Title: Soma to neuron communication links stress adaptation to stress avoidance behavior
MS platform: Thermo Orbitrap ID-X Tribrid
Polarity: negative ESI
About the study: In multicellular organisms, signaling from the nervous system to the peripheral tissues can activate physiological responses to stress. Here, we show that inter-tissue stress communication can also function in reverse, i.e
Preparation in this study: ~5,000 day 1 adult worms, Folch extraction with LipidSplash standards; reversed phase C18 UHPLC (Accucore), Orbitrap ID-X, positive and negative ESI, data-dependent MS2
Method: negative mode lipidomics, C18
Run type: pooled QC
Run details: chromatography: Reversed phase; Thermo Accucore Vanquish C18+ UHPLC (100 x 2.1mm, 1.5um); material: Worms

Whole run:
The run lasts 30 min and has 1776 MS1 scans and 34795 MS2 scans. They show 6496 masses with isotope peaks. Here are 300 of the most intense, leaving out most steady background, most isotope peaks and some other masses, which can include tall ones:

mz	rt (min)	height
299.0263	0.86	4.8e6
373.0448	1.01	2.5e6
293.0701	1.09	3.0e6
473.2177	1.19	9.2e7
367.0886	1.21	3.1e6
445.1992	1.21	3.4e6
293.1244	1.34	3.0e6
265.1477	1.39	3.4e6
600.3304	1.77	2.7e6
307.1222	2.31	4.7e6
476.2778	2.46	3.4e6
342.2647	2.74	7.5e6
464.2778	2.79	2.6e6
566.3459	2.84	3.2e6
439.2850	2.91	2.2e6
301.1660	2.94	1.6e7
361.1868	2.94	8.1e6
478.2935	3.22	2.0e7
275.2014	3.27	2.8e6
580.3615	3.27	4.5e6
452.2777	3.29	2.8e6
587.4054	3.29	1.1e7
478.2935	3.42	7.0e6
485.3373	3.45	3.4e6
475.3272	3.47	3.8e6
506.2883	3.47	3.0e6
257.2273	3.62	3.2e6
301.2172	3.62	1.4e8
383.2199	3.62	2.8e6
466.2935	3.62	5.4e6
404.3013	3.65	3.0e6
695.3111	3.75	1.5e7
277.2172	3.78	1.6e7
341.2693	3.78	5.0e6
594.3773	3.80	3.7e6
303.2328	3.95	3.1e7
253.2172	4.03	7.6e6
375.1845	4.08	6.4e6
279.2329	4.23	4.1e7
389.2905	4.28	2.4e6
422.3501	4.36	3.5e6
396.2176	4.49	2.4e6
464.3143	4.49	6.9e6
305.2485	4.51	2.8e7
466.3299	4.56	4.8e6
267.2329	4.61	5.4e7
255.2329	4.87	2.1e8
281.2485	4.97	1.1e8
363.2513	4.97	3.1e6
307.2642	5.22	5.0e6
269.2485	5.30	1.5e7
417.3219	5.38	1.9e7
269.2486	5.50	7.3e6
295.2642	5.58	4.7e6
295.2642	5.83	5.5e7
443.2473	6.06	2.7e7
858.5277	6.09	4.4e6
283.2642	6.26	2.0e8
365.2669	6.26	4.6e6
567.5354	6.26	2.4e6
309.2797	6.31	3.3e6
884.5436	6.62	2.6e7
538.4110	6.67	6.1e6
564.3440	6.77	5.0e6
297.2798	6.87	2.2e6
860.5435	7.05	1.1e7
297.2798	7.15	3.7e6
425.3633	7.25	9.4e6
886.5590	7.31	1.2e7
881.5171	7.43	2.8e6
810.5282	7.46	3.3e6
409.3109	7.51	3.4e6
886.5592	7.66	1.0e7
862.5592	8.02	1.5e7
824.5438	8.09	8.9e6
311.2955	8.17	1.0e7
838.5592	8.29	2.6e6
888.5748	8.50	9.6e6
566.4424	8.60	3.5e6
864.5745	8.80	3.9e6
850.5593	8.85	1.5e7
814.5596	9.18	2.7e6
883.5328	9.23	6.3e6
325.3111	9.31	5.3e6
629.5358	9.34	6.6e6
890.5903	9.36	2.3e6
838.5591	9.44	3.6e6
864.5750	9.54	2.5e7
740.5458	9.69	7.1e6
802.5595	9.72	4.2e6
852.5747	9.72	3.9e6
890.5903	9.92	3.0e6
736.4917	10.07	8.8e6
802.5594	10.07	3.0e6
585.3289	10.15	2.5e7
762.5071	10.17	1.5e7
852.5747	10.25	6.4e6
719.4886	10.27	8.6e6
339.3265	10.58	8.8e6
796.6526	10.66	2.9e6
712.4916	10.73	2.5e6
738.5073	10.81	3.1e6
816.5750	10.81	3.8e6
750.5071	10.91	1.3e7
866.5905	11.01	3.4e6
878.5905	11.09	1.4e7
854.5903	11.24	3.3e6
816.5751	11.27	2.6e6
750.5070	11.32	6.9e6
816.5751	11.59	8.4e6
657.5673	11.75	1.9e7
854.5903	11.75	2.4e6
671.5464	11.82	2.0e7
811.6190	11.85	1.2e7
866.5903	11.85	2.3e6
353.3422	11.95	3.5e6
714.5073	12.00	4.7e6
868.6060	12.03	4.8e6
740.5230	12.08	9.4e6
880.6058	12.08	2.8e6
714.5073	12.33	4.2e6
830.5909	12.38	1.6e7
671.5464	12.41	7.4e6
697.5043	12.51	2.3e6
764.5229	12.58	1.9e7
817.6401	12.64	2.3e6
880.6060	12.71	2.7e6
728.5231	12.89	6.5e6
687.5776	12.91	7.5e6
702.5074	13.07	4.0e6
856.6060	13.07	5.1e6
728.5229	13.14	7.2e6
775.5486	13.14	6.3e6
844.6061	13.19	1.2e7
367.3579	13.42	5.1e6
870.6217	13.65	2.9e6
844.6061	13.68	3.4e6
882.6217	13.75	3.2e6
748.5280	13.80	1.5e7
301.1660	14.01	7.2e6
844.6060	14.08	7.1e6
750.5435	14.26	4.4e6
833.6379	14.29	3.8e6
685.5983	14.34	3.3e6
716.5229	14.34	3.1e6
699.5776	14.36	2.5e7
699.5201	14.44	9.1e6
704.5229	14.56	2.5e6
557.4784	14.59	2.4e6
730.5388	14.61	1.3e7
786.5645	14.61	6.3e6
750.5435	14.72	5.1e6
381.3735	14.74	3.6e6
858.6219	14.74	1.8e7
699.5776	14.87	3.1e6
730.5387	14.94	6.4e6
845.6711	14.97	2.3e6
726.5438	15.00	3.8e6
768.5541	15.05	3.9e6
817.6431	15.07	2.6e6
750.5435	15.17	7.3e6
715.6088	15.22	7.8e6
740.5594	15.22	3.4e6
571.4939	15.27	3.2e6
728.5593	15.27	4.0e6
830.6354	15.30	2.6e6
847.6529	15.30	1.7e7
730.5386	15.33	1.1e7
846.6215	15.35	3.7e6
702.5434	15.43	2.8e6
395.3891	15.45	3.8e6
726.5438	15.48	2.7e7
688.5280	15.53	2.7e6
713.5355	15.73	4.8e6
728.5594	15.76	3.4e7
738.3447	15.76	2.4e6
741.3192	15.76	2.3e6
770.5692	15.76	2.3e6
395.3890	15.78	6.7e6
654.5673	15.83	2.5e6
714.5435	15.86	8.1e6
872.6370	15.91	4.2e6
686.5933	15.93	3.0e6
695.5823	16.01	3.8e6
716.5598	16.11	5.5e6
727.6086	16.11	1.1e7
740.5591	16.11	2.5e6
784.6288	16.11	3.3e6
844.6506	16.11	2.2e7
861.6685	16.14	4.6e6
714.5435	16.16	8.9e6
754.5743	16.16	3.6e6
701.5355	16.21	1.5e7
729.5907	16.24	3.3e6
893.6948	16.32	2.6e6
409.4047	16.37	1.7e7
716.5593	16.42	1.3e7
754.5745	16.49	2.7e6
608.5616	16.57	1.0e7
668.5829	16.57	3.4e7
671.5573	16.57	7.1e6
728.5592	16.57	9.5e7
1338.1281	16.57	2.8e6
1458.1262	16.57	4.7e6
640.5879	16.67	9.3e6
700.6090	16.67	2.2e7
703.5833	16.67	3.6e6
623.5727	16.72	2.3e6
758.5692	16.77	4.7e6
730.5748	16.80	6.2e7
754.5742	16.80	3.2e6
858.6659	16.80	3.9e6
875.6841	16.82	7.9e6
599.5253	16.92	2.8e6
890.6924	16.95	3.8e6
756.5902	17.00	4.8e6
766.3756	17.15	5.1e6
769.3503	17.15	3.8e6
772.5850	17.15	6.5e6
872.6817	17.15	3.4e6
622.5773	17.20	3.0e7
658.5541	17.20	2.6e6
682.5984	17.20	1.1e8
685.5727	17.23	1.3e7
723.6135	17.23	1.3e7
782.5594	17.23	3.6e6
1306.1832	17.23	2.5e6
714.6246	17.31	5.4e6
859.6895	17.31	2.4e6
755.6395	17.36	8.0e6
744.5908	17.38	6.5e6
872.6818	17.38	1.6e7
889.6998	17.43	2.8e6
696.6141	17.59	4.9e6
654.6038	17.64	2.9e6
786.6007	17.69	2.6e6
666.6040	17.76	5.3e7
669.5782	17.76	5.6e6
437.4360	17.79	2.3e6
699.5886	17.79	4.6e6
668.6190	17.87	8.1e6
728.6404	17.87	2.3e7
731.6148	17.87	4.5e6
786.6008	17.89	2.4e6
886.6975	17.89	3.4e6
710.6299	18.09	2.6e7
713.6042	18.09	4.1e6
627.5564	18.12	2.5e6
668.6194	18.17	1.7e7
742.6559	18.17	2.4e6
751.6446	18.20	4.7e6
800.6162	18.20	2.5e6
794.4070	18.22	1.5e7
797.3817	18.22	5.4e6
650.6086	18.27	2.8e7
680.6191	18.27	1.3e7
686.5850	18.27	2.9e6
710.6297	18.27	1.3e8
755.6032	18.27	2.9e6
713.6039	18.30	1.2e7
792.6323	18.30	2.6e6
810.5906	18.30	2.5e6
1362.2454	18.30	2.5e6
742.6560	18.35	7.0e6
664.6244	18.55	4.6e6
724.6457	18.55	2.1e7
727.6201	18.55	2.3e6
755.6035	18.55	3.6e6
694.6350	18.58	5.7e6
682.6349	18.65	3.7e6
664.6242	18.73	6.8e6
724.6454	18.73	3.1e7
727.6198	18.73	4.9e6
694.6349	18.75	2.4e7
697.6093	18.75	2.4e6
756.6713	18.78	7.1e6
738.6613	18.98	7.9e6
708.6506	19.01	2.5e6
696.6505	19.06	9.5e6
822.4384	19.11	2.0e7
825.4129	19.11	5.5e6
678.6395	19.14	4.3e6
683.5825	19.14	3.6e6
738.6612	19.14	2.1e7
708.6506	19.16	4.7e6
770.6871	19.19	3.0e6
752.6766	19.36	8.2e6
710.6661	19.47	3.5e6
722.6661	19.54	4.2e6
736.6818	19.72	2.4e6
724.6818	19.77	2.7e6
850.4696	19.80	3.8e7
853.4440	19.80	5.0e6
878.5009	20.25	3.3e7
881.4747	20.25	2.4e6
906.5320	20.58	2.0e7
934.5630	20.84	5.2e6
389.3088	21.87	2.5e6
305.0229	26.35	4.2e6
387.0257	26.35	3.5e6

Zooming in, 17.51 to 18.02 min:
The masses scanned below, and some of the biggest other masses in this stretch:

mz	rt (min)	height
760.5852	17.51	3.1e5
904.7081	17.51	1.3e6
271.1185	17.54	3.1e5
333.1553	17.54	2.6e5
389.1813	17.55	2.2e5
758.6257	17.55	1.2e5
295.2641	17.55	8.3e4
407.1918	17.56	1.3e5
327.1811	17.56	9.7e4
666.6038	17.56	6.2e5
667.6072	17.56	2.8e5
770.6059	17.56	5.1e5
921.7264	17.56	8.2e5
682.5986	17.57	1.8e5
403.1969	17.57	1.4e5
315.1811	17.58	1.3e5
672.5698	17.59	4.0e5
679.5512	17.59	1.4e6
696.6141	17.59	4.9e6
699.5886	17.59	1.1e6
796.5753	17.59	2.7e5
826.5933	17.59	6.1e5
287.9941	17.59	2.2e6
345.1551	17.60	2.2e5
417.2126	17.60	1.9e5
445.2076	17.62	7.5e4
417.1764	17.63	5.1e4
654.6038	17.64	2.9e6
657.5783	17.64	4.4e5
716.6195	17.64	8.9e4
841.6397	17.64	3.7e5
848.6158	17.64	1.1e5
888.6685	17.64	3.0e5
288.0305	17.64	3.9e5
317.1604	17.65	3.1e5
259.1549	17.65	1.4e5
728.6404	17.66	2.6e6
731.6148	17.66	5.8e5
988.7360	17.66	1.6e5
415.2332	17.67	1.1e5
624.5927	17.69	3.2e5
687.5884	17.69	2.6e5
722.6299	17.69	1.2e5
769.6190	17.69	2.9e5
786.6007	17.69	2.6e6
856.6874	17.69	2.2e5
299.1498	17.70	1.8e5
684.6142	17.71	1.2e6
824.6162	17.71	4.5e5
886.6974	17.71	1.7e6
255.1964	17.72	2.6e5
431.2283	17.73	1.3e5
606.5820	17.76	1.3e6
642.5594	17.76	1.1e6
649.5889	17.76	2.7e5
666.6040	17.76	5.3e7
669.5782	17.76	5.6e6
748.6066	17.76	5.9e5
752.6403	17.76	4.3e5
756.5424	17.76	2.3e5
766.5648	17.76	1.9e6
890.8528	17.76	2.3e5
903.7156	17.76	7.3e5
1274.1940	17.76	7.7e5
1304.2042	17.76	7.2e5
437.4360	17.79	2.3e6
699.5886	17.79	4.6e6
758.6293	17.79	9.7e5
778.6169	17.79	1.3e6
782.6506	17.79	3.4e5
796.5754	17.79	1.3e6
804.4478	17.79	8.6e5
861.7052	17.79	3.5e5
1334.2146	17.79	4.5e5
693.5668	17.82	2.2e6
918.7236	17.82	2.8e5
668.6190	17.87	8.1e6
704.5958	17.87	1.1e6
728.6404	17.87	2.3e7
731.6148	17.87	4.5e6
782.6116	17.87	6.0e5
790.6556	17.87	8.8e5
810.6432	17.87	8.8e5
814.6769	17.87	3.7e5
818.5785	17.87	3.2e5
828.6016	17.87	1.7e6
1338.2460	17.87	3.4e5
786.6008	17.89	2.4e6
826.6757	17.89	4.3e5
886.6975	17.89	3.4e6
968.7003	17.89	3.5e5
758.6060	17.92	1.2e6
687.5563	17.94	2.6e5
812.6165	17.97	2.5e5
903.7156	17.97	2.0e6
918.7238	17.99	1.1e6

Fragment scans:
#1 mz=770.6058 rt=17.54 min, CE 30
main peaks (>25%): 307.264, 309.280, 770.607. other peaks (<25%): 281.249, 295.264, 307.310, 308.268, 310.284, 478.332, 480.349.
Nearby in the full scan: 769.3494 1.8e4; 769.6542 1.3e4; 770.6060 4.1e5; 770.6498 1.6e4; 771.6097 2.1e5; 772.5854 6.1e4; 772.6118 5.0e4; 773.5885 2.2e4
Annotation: Best ion formula, uncertain: C44H85NO7P-.

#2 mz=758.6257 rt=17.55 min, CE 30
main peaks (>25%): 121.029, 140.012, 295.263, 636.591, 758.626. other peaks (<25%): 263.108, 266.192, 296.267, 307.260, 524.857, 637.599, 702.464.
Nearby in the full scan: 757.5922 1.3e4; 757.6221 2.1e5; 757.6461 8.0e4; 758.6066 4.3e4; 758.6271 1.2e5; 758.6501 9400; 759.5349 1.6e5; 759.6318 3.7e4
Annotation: Best ion formula, uncertain: C43H86N2O6P-. What was isolated is the M+1 isotope of that ion.

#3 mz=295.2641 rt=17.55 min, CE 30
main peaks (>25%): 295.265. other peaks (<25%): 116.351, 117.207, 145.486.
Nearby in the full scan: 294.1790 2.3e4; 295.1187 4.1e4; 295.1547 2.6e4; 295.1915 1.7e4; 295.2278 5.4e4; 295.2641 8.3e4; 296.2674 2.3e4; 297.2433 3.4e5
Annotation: Ion formula C19H35O2-; adduct and structure open. Possibly formed in the source. The spectrum may be mixed.

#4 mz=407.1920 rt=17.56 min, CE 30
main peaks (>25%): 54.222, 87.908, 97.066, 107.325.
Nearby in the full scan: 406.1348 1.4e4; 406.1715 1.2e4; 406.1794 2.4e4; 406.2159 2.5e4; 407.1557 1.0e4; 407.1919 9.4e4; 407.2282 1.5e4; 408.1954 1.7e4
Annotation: Ion formula C18H31O10-; adduct and structure open. This ion alone may not settle the call. Much of the strong signal is not assigned to this ion.

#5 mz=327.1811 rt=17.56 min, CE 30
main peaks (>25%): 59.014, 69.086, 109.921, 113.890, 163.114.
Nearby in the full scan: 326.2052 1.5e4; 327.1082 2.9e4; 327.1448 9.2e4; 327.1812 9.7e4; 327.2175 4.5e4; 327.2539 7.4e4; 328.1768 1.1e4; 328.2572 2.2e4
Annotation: Best ion formula, uncertain: C17H27O6-. The spectrum may be mixed.

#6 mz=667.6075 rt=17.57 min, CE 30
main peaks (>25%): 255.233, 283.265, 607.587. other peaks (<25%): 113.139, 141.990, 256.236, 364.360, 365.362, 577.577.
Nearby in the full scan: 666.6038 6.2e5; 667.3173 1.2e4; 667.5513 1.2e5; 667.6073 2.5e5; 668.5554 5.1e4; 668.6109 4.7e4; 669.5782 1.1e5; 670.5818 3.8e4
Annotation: Losses from the precursor: C2H4O2 to 607.587. Ion formula C41H80NO5-; adduct and structure open. What was isolated is the M+1 isotope of that ion.

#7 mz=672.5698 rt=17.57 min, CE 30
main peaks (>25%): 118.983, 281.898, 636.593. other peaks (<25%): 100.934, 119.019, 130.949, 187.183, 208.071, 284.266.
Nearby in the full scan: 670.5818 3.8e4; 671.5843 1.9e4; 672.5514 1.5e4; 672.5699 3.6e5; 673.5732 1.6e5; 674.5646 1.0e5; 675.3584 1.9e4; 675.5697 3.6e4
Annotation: Likely inorganic or metal-containing ion.

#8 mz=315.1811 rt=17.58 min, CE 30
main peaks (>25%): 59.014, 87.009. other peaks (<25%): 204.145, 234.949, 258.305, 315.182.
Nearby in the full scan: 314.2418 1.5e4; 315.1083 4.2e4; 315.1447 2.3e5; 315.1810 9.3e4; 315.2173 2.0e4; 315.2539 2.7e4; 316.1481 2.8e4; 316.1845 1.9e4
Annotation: Ion formula C16H27O6-; adduct and structure open.

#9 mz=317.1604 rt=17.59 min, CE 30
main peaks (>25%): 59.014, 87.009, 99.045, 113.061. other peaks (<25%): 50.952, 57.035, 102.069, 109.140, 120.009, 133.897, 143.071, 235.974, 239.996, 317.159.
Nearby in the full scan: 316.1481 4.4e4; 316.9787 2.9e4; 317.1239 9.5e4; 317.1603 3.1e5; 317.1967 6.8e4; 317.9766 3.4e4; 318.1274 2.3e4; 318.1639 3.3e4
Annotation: Ion formula C15H25O7-; adduct and structure open.

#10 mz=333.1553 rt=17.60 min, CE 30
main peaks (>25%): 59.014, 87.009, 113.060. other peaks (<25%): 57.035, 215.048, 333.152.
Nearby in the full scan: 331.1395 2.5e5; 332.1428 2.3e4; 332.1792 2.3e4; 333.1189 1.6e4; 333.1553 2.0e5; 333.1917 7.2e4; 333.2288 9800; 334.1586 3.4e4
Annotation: Ion formula C15H25O8-; adduct and structure open.

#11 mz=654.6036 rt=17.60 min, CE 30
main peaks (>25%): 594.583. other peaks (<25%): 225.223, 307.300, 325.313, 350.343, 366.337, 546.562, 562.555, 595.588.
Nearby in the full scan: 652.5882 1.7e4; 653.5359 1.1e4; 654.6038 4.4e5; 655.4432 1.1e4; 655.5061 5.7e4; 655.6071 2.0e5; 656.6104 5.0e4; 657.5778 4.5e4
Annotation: Ion formula C40H80NO5-; adduct and structure open.

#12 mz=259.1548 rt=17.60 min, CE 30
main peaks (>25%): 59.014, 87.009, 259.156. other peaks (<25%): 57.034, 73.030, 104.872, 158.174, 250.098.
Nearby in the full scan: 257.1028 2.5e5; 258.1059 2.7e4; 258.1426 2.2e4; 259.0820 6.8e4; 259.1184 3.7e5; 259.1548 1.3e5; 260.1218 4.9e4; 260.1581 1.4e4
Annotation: Ion formula C13H23O5-; adduct and structure open.

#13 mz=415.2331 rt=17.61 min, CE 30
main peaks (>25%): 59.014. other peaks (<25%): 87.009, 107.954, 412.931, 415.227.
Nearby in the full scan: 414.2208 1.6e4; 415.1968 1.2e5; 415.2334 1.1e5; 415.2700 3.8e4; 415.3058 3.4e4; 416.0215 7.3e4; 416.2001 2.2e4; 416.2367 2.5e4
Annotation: Ion formula C21H35O8-; adduct and structure open.

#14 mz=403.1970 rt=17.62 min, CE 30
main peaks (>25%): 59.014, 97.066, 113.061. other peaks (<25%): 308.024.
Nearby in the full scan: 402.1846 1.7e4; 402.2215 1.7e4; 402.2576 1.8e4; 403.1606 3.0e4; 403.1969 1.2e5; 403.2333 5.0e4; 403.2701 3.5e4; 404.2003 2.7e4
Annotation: Ion formula C19H31O9-; adduct and structure open.

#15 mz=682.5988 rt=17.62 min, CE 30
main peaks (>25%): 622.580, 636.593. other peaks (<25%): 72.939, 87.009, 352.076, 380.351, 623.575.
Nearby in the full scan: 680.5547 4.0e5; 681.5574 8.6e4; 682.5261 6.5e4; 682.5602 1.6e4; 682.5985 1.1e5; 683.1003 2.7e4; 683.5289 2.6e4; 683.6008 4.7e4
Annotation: Ion formula C41H80NO6-; adduct and structure open.

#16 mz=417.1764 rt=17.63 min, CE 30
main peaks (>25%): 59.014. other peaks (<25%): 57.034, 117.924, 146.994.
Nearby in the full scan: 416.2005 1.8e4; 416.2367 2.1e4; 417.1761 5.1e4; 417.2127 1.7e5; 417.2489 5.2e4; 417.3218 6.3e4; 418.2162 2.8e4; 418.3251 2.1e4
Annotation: Ion formula C19H29O10-; adduct and structure open.

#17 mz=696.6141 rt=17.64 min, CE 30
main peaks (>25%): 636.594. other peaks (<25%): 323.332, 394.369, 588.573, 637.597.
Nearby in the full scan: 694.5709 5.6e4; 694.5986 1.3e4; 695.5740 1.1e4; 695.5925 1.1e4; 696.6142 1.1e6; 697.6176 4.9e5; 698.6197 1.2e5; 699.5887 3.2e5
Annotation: Ion formula C42H82NO6-; adduct and structure open.

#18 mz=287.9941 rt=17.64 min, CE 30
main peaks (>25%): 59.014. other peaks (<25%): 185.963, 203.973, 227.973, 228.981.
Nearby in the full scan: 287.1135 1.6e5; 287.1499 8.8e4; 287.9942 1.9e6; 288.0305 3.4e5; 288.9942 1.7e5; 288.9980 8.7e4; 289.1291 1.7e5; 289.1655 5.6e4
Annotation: Losses from the precursor: C2H4O2 to 227.973. Formula candidates: C8H8N3O5P2- 0.62. If right, neutral C8H9N3O5P2, [M-H]-. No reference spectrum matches.

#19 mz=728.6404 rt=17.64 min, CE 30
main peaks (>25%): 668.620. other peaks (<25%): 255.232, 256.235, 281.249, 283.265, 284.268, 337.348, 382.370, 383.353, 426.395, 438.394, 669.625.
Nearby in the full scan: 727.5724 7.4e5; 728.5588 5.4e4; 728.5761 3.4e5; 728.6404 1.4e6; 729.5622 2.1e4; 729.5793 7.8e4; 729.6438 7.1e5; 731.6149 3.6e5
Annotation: Likely formula C41H83NO5 ([M+CH3COO]-, ion C43H86NO7-).

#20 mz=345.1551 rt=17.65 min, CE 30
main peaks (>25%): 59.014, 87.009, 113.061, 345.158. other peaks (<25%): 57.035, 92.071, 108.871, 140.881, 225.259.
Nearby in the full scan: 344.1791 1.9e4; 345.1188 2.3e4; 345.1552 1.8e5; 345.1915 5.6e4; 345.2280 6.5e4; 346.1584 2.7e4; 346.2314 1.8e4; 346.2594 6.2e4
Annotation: Formula candidates: C16H25O8- 0.63. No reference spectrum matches.

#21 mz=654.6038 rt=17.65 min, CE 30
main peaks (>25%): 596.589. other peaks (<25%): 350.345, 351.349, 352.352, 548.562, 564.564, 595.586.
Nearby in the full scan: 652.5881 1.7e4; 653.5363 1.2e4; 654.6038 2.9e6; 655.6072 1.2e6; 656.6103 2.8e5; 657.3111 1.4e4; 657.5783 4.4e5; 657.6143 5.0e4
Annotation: Likely inorganic or metal-containing ion.

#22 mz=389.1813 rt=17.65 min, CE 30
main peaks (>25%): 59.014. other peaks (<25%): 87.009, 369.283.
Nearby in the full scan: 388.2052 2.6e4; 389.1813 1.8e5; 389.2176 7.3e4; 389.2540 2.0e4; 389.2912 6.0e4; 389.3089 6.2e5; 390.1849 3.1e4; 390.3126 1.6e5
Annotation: Best ion formula, uncertain: C18H29O9-. The spectrum may be mixed.

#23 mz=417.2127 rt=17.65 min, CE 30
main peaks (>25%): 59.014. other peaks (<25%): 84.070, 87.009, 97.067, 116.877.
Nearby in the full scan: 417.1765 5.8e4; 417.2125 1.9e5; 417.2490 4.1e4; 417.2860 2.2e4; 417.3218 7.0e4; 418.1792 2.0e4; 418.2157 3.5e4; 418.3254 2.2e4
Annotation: Best ion formula, uncertain: C20H33O9-. The spectrum may be mixed.

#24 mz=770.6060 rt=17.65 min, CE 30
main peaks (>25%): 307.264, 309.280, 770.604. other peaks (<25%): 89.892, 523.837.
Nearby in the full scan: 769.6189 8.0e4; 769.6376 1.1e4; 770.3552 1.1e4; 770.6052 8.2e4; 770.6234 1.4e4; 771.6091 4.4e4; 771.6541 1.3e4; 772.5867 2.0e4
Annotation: Likely formula C44H86NO7P ([M-H]-, ion C44H85NO7P-).

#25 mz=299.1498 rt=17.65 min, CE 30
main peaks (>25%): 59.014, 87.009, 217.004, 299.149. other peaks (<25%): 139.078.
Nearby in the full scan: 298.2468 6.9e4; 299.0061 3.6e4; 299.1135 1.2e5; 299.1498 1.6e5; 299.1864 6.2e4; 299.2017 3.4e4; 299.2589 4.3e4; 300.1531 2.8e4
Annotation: Ion formula C15H23O6-; adduct and structure open. This ion alone may not settle the call. The spectrum may be mixed.

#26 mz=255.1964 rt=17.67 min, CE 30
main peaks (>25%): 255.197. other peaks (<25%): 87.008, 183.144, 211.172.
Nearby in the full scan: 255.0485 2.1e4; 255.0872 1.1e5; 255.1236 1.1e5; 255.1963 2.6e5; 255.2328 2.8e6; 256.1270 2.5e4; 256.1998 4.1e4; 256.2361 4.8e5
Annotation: Ion formula C15H27O3-; adduct and structure open. The spectrum may be mixed.

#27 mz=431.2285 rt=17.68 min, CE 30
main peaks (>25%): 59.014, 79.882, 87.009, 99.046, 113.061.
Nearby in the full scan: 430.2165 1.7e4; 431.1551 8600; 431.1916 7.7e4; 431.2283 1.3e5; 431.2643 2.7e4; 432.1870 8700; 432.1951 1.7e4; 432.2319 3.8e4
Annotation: Ion formula C21H35O9-; adduct and structure open. This scan alone may not settle the call.

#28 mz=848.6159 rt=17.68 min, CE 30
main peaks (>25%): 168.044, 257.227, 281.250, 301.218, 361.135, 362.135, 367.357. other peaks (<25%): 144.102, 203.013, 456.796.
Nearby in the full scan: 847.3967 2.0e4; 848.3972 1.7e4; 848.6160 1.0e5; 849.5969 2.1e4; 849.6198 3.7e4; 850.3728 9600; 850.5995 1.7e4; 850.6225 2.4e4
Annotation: Likely formula C49H88NO8P ([M-H]-, ion C49H87NO8P-).

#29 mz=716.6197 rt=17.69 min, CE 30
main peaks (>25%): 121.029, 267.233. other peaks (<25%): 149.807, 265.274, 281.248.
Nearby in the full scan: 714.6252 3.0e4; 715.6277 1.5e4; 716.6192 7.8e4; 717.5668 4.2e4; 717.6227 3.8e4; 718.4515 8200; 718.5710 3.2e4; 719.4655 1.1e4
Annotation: A weak lead: Cer 40:0;O4, C40H81NO5, [M+CH3COO]-. What was isolated is the M+2 isotope of that ion.

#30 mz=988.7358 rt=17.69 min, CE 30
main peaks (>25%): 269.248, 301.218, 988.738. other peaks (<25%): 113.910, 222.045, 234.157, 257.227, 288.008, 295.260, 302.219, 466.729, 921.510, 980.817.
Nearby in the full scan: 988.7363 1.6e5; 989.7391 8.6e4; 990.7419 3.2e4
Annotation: Likely formula C58H104NO9P ([M-H]-, ion C58H103NO9P-). Likely class: Glycerophospholipids.
Chance of each structure for C58H104NO9P [M-H]-:
CCC=CCC=CCC=CCC=CCC=CCCCC(=O)OC(COC(=O)CCCCCCCCCCCCCCCC)COP(=O)(O)OCCNC(=O)CCCCCCCCCCCCCCC (0.09)
CCC=CCC=CCC=CCC=CCC=CCCCC(=O)OCC(COP(=O)(O)OCCNC(=O)CCCCCCCCCCCCCCC)OC(=O)CCCCCCCCCCCCCCCC (0.05)
not listed (0.86)

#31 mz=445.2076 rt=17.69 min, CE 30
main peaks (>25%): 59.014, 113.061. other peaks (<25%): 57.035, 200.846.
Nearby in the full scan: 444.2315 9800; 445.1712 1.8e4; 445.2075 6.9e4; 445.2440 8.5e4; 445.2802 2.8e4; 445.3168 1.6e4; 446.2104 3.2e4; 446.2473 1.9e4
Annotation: Best ion formula, uncertain: C21H33O10-. This ion alone may not settle the call. The spectrum may be mixed.

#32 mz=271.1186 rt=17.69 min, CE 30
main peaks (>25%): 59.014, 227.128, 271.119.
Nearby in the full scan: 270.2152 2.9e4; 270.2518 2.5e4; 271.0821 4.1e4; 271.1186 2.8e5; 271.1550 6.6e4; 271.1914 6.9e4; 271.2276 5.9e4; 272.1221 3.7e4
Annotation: Losses from the precursor: CO2 to 227.128. Best ion formula, uncertain: C13H19O6-. This scan alone may not settle the call.

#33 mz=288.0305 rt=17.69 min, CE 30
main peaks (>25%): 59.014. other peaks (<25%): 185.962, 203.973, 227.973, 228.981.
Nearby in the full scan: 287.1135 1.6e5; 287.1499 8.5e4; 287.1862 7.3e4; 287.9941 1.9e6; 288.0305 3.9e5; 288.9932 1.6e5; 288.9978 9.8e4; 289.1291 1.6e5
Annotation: Formula candidates: C7H15NO7PS- 0.11. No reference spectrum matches. The spectrum may be mixed.

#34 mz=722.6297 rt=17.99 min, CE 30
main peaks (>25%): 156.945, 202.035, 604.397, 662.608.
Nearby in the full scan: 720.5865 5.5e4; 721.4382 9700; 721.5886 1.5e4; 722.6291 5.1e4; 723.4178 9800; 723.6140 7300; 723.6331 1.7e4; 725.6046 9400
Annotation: Losses from the precursor: C2H4O2 to 662.608. Probably Cer 42:2;O3, C42H81NO4, as [M+CH3COO]-.

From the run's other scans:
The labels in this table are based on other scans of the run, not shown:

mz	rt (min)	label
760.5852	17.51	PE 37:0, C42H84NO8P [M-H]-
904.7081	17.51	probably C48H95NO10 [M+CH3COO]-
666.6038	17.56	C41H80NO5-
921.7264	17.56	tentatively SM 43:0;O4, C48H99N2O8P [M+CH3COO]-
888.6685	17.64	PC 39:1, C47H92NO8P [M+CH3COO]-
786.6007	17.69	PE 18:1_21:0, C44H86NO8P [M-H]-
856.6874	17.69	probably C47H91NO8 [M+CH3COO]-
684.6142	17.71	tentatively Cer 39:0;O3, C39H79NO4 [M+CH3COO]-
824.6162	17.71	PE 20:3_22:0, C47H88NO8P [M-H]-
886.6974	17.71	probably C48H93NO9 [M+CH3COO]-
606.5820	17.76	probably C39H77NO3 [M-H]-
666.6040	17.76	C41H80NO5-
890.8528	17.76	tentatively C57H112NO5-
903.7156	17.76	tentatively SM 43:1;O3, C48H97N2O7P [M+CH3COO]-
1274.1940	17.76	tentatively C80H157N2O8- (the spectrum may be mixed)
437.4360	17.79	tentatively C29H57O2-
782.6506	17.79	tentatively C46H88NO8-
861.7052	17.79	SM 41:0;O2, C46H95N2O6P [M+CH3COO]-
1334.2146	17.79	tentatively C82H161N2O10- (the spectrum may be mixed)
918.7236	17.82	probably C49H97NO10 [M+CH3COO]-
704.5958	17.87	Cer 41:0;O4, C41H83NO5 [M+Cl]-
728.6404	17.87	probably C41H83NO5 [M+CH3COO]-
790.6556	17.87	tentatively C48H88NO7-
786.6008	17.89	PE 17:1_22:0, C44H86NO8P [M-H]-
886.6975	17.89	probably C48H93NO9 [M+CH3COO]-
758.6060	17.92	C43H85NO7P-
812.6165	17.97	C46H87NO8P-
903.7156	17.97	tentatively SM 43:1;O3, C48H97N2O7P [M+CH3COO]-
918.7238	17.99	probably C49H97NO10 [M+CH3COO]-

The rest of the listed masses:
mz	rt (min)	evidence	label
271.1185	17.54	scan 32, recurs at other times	tentatively C13H19O6- (perhaps background, or a peak's tail)
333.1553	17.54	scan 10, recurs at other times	C15H25O8- (perhaps background, or a peak's tail)
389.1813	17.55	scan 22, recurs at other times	tentatively C18H29O9- (the spectrum may be mixed) (perhaps background, or a peak's tail)
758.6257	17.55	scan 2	perhaps an isotope peak of C43H86N2O6P-
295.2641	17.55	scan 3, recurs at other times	probably C19H35O2- (the spectrum may be mixed) (perhaps background, or a peak's tail)
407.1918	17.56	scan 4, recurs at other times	probably C18H31O10- (the spectrum may be mixed) (perhaps background, or a peak's tail)
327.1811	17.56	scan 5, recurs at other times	tentatively C17H27O6- (the spectrum may be mixed) (perhaps background, or a peak's tail)
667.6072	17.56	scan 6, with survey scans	probably an isotope peak of 666.6038
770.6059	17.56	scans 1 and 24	probably C44H86NO7P [M-H]-
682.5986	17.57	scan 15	C41H80NO6-
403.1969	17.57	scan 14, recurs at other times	C19H31O9- (perhaps background, or a peak's tail)
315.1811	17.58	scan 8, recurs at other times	C16H27O6- (perhaps background, or a peak's tail)
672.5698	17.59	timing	probably [M+Cl]- of the molecule that gives 696.6141 (C40H79NO4)
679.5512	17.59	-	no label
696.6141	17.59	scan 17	C42H82NO6-, which with 672.5698 and 699.5886 fits [M+CH3COO]- of C40H79NO4
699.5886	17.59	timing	probably [M+NO3]- of the molecule that gives 696.6141 (C40H79NO4)
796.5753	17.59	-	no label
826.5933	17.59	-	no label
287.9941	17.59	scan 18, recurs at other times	no label (perhaps background, or a peak's tail)
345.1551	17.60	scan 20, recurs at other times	no label (perhaps background, or a peak's tail)
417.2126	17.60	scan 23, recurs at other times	tentatively C20H33O9- (the spectrum may be mixed) (perhaps background, or a peak's tail)
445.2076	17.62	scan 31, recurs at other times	tentatively C21H33O10- (the spectrum may be mixed) (perhaps background, or a peak's tail)
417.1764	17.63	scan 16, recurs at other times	C19H29O10- (perhaps background, or a peak's tail)
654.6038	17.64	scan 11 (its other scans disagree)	C40H80NO5-
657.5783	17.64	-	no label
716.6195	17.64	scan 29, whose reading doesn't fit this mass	no label
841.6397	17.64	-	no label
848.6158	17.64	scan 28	probably C49H88NO8P [M-H]-
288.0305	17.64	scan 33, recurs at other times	no label (perhaps background, or a peak's tail)
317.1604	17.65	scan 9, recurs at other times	C15H25O7- (perhaps background, or a peak's tail)
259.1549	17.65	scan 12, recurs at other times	C13H23O5- (perhaps background, or a peak's tail)
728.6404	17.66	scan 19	probably C41H83NO5 [M+CH3COO]-
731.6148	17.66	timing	probably [M+NO3]- of the molecule that gives 728.6404 (C41H83NO5)
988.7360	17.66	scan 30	probably C58H104NO9P [M-H]-
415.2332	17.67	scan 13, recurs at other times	C21H35O8- (perhaps background, or a peak's tail)
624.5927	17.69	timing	probably [M-H]- of the molecule that gives 684.6142 (tentatively Cer 39:0;O3)
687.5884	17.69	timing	probably [M+NO3]- of the molecule that gives 684.6142 (tentatively Cer 39:0;O3)
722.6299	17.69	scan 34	likely Cer 42:2;O3, C42H81NO4 [M+CH3COO]-
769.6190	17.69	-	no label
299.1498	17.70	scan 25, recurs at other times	probably C15H23O6- (the spectrum may be mixed) (perhaps background, or a peak's tail)
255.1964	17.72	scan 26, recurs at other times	probably C15H27O3- (the spectrum may be mixed) (perhaps background, or a peak's tail)
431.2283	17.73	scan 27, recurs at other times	probably C21H35O9- (perhaps background, or a peak's tail)
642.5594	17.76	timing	probably [M+Cl]- of the molecule that gives 606.5820 (C39H77NO3)
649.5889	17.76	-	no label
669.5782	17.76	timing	probably [M+NO3]- of the molecule that gives 606.5820 (C39H77NO3)
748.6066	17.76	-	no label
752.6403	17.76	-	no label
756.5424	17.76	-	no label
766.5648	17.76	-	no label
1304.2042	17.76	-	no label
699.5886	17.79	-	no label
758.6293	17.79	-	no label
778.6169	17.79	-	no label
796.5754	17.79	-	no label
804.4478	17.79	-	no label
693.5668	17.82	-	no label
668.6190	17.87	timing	probably [M-H]- of the molecule that gives 704.5958 (Cer 41:0;O4)
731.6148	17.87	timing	probably [M+NO3]- of the molecule that gives 704.5958 (Cer 41:0;O4)
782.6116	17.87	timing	probably [M+CF3COO]- of the molecule that gives 704.5958 (Cer 41:0;O4)
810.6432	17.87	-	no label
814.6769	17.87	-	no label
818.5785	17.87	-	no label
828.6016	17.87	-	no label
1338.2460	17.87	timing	probably [2M-H]- of the molecule that gives 704.5958 (Cer 41:0;O4)
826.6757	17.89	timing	probably [M-H]- of the molecule that gives 886.6975 (C48H93NO9)
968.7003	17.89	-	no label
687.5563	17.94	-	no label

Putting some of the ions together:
- At 17.59 min, 3 masses probably come from one molecule, C40H79NO4: 696.6141 [M+CH3COO]-, 672.5698 [M+Cl]- and 699.5886 [M+NO3]-.
- At 17.66 min, 2 masses probably come from one molecule, C41H83NO5: 728.6404 [M+CH3COO]- and 731.6148 [M+NO3]-.
- At 17.71 min, 3 masses probably come from one molecule, tentatively Cer 39:0;O3 (C39H79NO4): 684.6142 [M+CH3COO]-, 624.5927 [M-H]- and 687.5884 [M+NO3]-.
- At 17.76 min, 3 masses probably come from one molecule, C39H77NO3: 606.5820 [M-H]-, 642.5594 [M+Cl]- and 669.5782 [M+NO3]-.
- At 17.87 min, 5 masses probably come from one molecule, Cer 41:0;O4 (C41H83NO5): 704.5958 [M+Cl]-, 668.6190 [M-H]-, 731.6148 [M+NO3]-, 782.6116 [M+CF3COO]- and 1338.2460 [2M-H]-.
- At 17.89 min, 2 masses probably come from one molecule, C48H93NO9: 886.6975 [M+CH3COO]- and 826.6757 [M-H]-.